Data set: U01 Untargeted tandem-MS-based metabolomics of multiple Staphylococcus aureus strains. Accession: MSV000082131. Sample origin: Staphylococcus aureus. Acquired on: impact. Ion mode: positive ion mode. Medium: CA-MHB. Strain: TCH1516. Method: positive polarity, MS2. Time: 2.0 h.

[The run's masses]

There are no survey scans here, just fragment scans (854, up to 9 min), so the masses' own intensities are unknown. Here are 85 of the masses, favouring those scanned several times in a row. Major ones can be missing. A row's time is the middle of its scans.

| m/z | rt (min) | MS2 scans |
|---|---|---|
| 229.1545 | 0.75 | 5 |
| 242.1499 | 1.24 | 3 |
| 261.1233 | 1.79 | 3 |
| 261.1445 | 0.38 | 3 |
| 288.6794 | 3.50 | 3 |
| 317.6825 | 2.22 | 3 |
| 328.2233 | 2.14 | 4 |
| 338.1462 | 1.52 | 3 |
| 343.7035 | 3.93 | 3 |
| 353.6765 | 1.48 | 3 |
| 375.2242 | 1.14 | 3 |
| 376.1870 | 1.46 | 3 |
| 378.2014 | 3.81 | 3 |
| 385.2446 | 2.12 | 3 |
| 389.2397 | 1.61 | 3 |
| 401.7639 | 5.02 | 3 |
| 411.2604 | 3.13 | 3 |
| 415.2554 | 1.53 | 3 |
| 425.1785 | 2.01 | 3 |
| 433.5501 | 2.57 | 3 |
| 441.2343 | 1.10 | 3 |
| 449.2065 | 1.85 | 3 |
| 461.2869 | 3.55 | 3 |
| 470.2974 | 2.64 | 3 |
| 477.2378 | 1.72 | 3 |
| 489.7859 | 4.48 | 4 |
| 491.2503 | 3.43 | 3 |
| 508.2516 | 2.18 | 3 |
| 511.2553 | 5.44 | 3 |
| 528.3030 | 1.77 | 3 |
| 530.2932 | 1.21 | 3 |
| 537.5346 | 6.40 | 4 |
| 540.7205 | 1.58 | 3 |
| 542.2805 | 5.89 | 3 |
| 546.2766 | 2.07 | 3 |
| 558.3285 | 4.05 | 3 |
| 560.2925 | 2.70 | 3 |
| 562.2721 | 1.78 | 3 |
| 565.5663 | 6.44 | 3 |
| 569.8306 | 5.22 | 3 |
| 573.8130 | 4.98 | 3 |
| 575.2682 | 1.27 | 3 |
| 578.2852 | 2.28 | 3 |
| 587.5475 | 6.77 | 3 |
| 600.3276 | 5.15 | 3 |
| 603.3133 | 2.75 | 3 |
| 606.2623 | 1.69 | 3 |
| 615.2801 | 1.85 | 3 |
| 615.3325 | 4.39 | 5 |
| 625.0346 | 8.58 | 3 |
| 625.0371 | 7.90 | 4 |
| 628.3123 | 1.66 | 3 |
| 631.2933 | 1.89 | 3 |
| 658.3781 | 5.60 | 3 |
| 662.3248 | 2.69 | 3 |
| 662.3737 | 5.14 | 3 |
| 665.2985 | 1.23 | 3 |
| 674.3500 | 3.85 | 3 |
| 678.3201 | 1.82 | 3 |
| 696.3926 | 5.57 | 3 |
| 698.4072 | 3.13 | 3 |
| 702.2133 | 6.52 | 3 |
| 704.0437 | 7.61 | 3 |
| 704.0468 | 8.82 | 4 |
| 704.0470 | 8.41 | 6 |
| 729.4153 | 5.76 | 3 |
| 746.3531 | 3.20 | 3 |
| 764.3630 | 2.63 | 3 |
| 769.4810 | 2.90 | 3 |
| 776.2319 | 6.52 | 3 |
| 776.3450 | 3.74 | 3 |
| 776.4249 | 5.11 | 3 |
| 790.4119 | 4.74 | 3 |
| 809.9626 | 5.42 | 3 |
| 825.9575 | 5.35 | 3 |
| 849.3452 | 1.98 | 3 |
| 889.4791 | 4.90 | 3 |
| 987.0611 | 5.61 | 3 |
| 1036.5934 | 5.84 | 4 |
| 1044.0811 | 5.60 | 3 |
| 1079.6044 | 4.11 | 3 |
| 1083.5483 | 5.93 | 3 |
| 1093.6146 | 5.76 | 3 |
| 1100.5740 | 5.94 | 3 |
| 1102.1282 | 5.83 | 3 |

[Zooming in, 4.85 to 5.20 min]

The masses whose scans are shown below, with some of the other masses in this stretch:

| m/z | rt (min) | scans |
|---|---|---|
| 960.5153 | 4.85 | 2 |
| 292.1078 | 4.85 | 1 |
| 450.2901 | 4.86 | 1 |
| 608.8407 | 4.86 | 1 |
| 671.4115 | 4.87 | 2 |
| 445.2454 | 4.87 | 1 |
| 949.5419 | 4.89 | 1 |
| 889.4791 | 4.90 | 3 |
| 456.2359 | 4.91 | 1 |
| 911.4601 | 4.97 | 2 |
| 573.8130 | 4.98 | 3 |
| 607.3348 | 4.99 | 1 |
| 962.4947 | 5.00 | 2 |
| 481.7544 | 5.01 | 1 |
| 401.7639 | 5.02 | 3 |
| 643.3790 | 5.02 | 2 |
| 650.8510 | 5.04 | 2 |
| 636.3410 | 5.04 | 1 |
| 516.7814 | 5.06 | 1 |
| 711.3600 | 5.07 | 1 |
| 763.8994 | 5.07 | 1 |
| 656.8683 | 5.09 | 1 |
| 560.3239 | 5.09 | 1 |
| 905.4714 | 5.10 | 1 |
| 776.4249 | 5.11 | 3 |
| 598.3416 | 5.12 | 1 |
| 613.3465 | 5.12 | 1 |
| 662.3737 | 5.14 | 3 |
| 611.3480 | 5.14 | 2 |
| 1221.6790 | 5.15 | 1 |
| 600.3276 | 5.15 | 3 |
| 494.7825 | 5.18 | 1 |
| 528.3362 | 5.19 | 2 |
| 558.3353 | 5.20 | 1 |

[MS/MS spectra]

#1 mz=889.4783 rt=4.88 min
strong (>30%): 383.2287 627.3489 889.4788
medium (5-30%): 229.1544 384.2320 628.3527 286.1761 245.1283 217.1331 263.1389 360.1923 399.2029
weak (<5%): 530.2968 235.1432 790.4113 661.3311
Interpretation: [M+H]+ of C46H64N8O10; a weak lead is CCC(C)C(NC(=O)C1CCCN1C(=O)CNC(=O)C1CCCN1C(=O)C(Cc1ccccc1)NC(=O)C1CCCN1C(=O)C(Cc1ccc(O)cc1)NC(=O)C(N)C(C)C)C(=O)O or something close to it. Likely class: Carboxylic acids and derivatives.
Possible structures for C46H64N8O10 [M+H]+ (probability): CCC(C)C(NC(=O)C1CCCN1C(=O)CNC(=O)C1CCCN1C(=O)C(Cc1ccccc1)NC(=O)C1CCCN1C(=O)C(Cc1ccc(O)cc1)NC(=O)C(N)C(C)C)C(=O)O 0.38 | not listed 0.62
Peak formulas, by exact mass: 217.1331 C13H17N2O+ | 229.1544 C11H21N2O3+ | 263.1389 C14H19N2O3+ | 889.4788 C46H65N8O10+ precursor

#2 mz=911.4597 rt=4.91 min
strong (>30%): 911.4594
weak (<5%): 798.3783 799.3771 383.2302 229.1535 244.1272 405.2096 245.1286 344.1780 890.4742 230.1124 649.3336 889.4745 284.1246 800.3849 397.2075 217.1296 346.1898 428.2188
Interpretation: Appears at about the same time as scan 1, and together they fit one molecule, C46H64N8O10, as [M+H]+ there and [M+Na]+ here. [M+Na]+ of C46H64N8O10; a weak lead is CCC(C)C(NC(=O)C1CCCN1C(=O)CNC(=O)C1CCCN1C(=O)C(Cc1ccccc1)NC(=O)C1CCCN1C(=O)C(Cc1ccc(O)cc1)NC(=O)C(N)C(C)C)C(=O)O or something close to it. Likely class: Carboxylic acids and derivatives. Another ion of the same compound would help confirm this.

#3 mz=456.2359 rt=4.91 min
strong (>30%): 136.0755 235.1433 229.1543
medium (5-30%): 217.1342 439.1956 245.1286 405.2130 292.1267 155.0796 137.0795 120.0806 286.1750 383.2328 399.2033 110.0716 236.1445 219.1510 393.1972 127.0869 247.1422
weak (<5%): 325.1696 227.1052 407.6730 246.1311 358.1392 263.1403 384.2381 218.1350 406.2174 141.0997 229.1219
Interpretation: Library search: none. No formula scored well. By mass alone: 127.0869 C6H11N2O+, 120.0806 C8H10N+.

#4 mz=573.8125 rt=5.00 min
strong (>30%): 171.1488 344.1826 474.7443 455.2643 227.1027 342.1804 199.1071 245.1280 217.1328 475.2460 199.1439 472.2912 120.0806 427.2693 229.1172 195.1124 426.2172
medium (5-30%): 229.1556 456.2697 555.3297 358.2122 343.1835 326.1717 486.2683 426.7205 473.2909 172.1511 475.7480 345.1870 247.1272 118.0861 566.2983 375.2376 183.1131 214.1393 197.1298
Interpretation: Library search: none. No formula scored well. By mass alone: 120.0806 C8H10N+, 118.0861 C5H12NO2+.

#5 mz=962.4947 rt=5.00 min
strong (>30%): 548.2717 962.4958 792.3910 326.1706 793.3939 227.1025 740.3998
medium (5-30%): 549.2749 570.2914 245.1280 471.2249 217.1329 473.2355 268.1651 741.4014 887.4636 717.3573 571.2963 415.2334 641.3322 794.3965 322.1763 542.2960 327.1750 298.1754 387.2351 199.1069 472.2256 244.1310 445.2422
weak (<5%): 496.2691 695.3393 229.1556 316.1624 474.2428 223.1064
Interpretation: Likely formula C48H67N9O12 ([M+H]+, ion C48H68N9O12+). Likely class: Carboxylic acids and derivatives.
Possible structures for C48H67N9O12 [M+H]+ (probability): CC(NC(=O)C(N)C(C)C)C(=O)N1CCCC1C(=O)NC(Cc1ccccc1)C(=O)N1CCCC1C(=O)NC(CCC(=O)O)C(=O)NC(C(=O)NC(Cc1ccccc1)C(=O)NCC(=O)O)C(C)C (in silico) 0.14 | not listed 0.86
Peak formulas, by exact mass: 199.1069 C9H15N2O3+ | 217.1329 C13H17N2O+ | 223.1064 C11H15N2O3+ | 245.1280 C14H17N2O2+ | 268.1651 C13H22N3O3+ | 887.4636 C46H63N8O10+ loss of C2H5NO2 | 962.4958 C48H68N9O12+ precursor

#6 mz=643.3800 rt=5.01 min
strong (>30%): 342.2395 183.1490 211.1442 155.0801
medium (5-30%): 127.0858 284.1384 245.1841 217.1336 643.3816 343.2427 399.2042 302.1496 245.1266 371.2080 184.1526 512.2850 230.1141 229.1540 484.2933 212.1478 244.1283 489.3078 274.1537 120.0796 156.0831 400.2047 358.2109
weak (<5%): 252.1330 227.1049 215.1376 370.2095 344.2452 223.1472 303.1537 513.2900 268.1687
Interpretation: Likely formula C33H50N6O7 ([M+H]+, ion C33H51N6O7+). Likely class: Polypeptides.
Possible structures for C33H50N6O7 [M+H]+ (probability): CCC(C)C(NC(=O)C(NC(=O)C1CCCN1C(=O)C(Cc1ccccc1)NC(=O)C1CCCN1C(=O)CN)C(C)CC)C(=O)O 0.09 | CCC(C)C(NC(=O)C1CCCN1C(=O)C(Cc1ccccc1)NC(=O)C1CCCN1C(=O)CN)C(=O)NC(CC(C)C)C(=O)O 0.03 | not listed 0.88
Peak formulas, by exact mass: 120.0796 C8H10N+ | 127.0858 C6H11N2O+ | 155.0801 C7H11N2O2+ | 183.1490 C10H19N2O+ | 211.1442 C11H19N2O2+ | 215.1376 C10H19N2O3+ | 217.1336 C13H17N2O+ | 227.1049 C15H15O2+ | 229.1540 C11H21N2O3+ | 244.1283 C10H18N3O4+ | 245.1266 C14H17N2O2+ | 245.1841 C12H25N2O3+ | 252.1330 C12H18N3O3+ | 274.1537 C15H20N3O2+ | 284.1384 C16H18N3O2+ | 302.1496 C16H20N3O3+ | 358.2109 C20H28N3O3+ | 371.2080 C20H27N4O3+ | 399.2042 C21H27N4O4+ | 643.3816 C33H51N6O7+ precursor

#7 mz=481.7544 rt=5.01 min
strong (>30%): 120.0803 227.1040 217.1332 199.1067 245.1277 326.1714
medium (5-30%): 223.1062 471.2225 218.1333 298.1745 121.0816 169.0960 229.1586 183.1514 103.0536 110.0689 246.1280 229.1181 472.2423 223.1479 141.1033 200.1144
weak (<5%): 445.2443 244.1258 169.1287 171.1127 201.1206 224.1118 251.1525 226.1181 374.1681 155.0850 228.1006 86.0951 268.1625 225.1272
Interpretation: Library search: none. No formula scored well. By mass alone: 120.0803 C8H10N+, 103.0536 C8H7+.

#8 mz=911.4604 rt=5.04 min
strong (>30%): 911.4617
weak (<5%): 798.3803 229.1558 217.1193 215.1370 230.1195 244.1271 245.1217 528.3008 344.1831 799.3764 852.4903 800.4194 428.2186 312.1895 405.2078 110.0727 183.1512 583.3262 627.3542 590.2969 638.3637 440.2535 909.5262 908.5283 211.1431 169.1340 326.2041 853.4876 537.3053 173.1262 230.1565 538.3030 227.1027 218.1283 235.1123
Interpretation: Comes out with scan 1, and together they fit one molecule, C46H64N8O10, as [M+H]+ there and [M+Na]+ here. The ion is then C46H64N8NaO10+.
Peak formulas, by exact mass: 169.1340 C9H17N2O+ | 218.1283 C12H16N3O+ | 911.4617 C46H64N8NaO10+ precursor

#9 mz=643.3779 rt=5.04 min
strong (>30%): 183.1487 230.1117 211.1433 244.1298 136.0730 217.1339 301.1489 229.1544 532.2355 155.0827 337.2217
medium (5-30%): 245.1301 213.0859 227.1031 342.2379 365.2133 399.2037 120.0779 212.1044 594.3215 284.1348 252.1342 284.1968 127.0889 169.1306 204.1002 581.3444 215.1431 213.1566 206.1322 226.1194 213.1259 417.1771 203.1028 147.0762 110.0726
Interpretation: Likely formula C33H50N6O7 ([M+H]+, ion C33H51N6O7+). Likely class: Polypeptides. A better scan would help confirm this.
Possible structures for C33H50N6O7 [M+H]+ (probability): CCC(C)C(NC(=O)C1CCCN1C(=O)C(Cc1ccccc1)NC(=O)C1CCCN1C(=O)CN)C(=O)NC(CC(C)C)C(=O)O 0.08 | CCC(C)C(NC(=O)C(NC(=O)C1CCCN1C(=O)C(Cc1ccccc1)NC(=O)C1CCCN1C(=O)CN)C(C)CC)C(=O)O 0.07 | not listed 0.85
Peak formulas, by exact mass: 147.0762 C5H11N2O3+ | 183.1487 C10H19N2O+ | 204.1002 C12H14NO2+ | 211.1433 C11H19N2O2+ | 213.1259 C15H17O+ | 215.1431 C15H19O+ | 217.1339 C13H17N2O+ | 229.1544 C11H21N2O3+ | 230.1117 C9H16N3O4+ | 245.1301 C19H17+ | 252.1342 C12H18N3O3+ | 284.1348 C11H18N5O4+ | 301.1489 C12H21N4O5+ | 342.2379 C17H32N3O4+ | 399.2037 C21H27N4O4+ | 417.1771 C20H25N4O6+ | 581.3444 C31H45N6O5+ loss of C2H6O2 | 594.3215 C32H44N5O6+

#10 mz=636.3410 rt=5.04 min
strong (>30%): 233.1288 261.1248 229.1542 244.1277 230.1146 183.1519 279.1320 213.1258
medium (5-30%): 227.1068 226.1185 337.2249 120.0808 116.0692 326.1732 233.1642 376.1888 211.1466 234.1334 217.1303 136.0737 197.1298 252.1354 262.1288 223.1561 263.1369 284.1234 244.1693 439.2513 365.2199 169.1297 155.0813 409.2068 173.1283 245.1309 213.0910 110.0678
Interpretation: Likely formula C34H45N5O7 ([M+H]+, ion C34H46N5O7+). A better scan would help confirm this.
Peak formulas, by exact mass: 116.0692 C5H10NO2+ | 120.0808 C8H10N+ | 155.0813 C7H11N2O2+ | 173.1283 C8H17N2O2+ | 197.1298 C15H17+ | 211.1466 C16H19+ | 213.0910 C14H13O2+ | 213.1258 C15H17O+ | 226.1185 C10H16N3O3+ | 227.1068 C15H15O2+ | 229.1542 C11H21N2O3+ | 233.1288 C13H17N2O2+ | 233.1642 C14H21N2O+ | 244.1277 C10H18N3O4+ | 244.1693 C16H22NO+ | 263.1369 C14H19N2O3+ | 279.1320 C14H19N2O4+ | 284.1234 C12H18N3O5+ | 326.1732 C20H24NO3+ | 337.2249 C22H29N2O+ | 365.2199 C23H29N2O2+ | 376.1888 C24H26NO3+ | 439.2513 C21H35N4O6+

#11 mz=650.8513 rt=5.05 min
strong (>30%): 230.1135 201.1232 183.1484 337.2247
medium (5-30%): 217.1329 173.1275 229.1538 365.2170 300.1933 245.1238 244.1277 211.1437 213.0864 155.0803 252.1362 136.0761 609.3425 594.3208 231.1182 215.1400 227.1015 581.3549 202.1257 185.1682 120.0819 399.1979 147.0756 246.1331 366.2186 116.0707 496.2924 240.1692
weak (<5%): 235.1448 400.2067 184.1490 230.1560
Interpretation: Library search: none. No formula scored well. By mass alone: 136.0761 C8H10NO+, 116.0707 C5H10NO2+.

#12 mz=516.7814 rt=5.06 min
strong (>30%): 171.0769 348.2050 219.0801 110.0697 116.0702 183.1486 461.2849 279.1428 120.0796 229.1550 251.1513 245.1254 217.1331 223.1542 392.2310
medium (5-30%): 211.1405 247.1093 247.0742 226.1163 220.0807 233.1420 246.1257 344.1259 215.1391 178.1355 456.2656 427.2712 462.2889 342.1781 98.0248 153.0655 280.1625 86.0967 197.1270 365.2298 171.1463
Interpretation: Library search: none. No formula scored well. By mass alone: 116.0702 C5H10NO2+, 86.0967 C5H12N+.

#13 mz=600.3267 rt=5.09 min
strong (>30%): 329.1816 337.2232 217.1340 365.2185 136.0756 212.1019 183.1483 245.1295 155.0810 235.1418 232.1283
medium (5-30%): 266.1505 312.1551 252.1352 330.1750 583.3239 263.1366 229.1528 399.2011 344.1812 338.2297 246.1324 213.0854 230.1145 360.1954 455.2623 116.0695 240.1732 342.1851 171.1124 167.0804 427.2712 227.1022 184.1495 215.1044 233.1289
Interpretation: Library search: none. No formula scored well. By mass alone: 116.0695 C5H10NO2+.

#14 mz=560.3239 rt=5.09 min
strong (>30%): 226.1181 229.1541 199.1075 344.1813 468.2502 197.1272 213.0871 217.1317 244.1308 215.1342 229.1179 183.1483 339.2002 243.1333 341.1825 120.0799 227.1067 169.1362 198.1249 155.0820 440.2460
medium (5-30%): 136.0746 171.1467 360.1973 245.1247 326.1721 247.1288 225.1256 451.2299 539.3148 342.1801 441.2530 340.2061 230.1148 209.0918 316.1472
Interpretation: Ion formula probably C25H46N5O9+. This spectrum alone may not be enough to confirm it.
Peak formulas, by exact mass: 120.0799 C8H10N+ | 136.0746 C8H10NO+ | 155.0820 C7H11N2O2+ | 183.1483 C10H19N2O+ | 197.1272 C10H17N2O2+ | 199.1075 C9H15N2O3+ | 209.0918 C10H13N2O3+ | 213.0871 C9H13N2O4+ | 217.1317 C13H17N2O+ | 225.1256 C16H17O+ | 226.1181 C10H16N3O3+ | 227.1067 C15H15O2+ | 229.1179 C10H17N2O4+ | 229.1541 C11H21N2O3+ | 243.1333 C11H19N2O4+ | 244.1308 C15H18NO2+ | 247.1288 C10H19N2O5+ | 326.1721 C15H24N3O5+ | 340.2061 C13H30N3O7+ | 341.1825 C15H25N4O5+ | 344.1813 C15H26N3O6+ | 440.2460 C20H34N5O6+ | 441.2530 C17H37N4O9+

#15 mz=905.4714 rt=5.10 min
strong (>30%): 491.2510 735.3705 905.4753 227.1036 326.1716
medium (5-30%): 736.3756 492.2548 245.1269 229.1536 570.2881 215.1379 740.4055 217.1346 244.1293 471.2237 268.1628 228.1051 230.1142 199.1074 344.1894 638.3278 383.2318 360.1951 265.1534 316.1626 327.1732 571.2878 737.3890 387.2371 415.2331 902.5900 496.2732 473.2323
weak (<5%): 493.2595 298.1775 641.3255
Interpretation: Likely CC(NC(=O)C(N)C(C)C)C(=O)N1CCCC1C(=O)NC(Cc1ccccc1)C(=O)N1CCCC1C(=O)NC(CCC(=O)O)C(=O)NC(C(=O)NC(Cc1ccccc1)C(=O)O)C(C)C or a close isomer (C46H64N8O11, [M+H]+). Likely class: Carboxylic acids and derivatives.
Peak formulas, by exact mass: 199.1074 C9H15N2O3+ | 215.1379 C10H19N2O3+ | 229.1536 C11H21N2O3+ | 245.1269 C14H17N2O2+ | 265.1534 C14H21N2O3+ | 905.4753 C46H65N8O11+ precursor

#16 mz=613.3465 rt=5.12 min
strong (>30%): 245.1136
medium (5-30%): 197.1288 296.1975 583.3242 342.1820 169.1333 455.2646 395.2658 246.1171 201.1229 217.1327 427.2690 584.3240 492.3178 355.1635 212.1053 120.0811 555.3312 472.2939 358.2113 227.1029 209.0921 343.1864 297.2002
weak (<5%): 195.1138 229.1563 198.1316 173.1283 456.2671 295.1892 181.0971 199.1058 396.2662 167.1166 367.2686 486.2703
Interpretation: Ion formula probably C29H49N4O10+.
Peak formulas, by exact mass: 120.0811 C8H10N+ | 169.1333 C9H17N2O+ | 173.1283 C8H17N2O2+ | 197.1288 C10H17N2O2+ | 201.1229 C9H17N2O3+ | 209.0921 C10H13N2O3+ | 212.1053 C14H14NO+ | 217.1327 C13H17N2O+ | 227.1029 C10H15N2O4+ | 245.1136 C10H17N2O5+ | 358.2113 C20H28N3O3+ | 395.2658 C20H35N4O4+ | 427.2690 C23H39O7+ | 555.3312 C27H47N4O8+ loss of C2H2O2

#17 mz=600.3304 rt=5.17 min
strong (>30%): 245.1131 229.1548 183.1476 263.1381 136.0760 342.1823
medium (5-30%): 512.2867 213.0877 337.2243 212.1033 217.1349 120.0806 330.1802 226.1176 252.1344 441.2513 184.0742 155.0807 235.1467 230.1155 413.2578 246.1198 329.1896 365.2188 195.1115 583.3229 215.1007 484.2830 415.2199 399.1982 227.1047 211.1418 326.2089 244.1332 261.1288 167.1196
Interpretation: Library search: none. No formula scored well. By mass alone: 136.0760 C8H10NO+, 120.0806 C8H10N+.

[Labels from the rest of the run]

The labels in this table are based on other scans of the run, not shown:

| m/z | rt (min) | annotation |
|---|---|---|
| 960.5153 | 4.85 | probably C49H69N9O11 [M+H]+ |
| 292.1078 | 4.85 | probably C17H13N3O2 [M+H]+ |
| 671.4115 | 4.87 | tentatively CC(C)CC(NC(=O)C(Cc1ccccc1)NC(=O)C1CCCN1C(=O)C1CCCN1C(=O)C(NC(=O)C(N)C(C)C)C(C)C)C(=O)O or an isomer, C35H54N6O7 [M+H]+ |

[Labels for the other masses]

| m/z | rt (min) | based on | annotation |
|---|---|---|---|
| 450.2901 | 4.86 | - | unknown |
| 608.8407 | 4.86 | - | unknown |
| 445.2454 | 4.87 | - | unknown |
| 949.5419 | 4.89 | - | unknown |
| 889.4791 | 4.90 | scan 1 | tentatively CCC(C)C(NC(=O)C1CCCN1C(=O)CNC(=O)C1CCCN1C(=O)C(Cc1ccccc1)NC(=O)C1CCCN1C(=O)C(Cc1ccc(O)cc1)NC(=O)C(N)C(C)C)C(=O)O or an isomer, C46H64N8O10 [M+H]+ |
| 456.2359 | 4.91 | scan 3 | unknown |
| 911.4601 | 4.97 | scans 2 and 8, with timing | probably [M+Na]+ of the molecule that gives 889.4791 (C46H64N8O10) |
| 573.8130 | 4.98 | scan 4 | unknown |
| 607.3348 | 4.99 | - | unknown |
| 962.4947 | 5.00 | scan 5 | probably C48H67N9O12 [M+H]+ |
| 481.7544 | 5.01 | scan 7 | unknown |
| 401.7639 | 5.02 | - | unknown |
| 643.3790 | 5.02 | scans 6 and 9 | probably C33H50N6O7 [M+H]+ |
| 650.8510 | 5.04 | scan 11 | unknown |
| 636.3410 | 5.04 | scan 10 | probably C34H45N5O7 [M+H]+ |
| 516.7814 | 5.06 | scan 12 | unknown |
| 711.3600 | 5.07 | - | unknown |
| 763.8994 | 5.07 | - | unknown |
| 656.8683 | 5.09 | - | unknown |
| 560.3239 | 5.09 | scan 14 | tentatively C25H46N5O9+ |
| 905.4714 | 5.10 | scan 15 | likely CC(NC(=O)C(N)C(C)C)C(=O)N1CCCC1C(=O)NC(Cc1ccccc1)C(=O)N1CCCC1C(=O)NC(CCC(=O)O)C(=O)NC(C(=O)NC(Cc1ccccc1)C(=O)O)C(C)C or an isomer, C46H64N8O11 [M+H]+ |
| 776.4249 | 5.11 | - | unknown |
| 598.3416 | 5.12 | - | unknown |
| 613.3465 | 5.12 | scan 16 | tentatively C29H49N4O10+ |
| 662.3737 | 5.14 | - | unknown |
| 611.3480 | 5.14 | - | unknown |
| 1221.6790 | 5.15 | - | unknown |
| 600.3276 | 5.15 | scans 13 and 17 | unknown |
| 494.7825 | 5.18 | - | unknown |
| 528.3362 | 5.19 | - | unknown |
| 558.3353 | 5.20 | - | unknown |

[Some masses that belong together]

- At 4.90 min, 2 masses probably come from one molecule, tentatively CCC(C)C(NC(=O)C1CCCN1C(=O)CNC(=O)C1CCCN1C(=O)C(Cc1ccccc1)NC(=O)C1CCCN1C(=O)C(Cc1ccc(O)cc1)NC(=O)C(N)C(C)C)C(=O)O or an isomer (C46H64N8O10): 889.4791 [M+H]+ and 911.4601 [M+Na]+.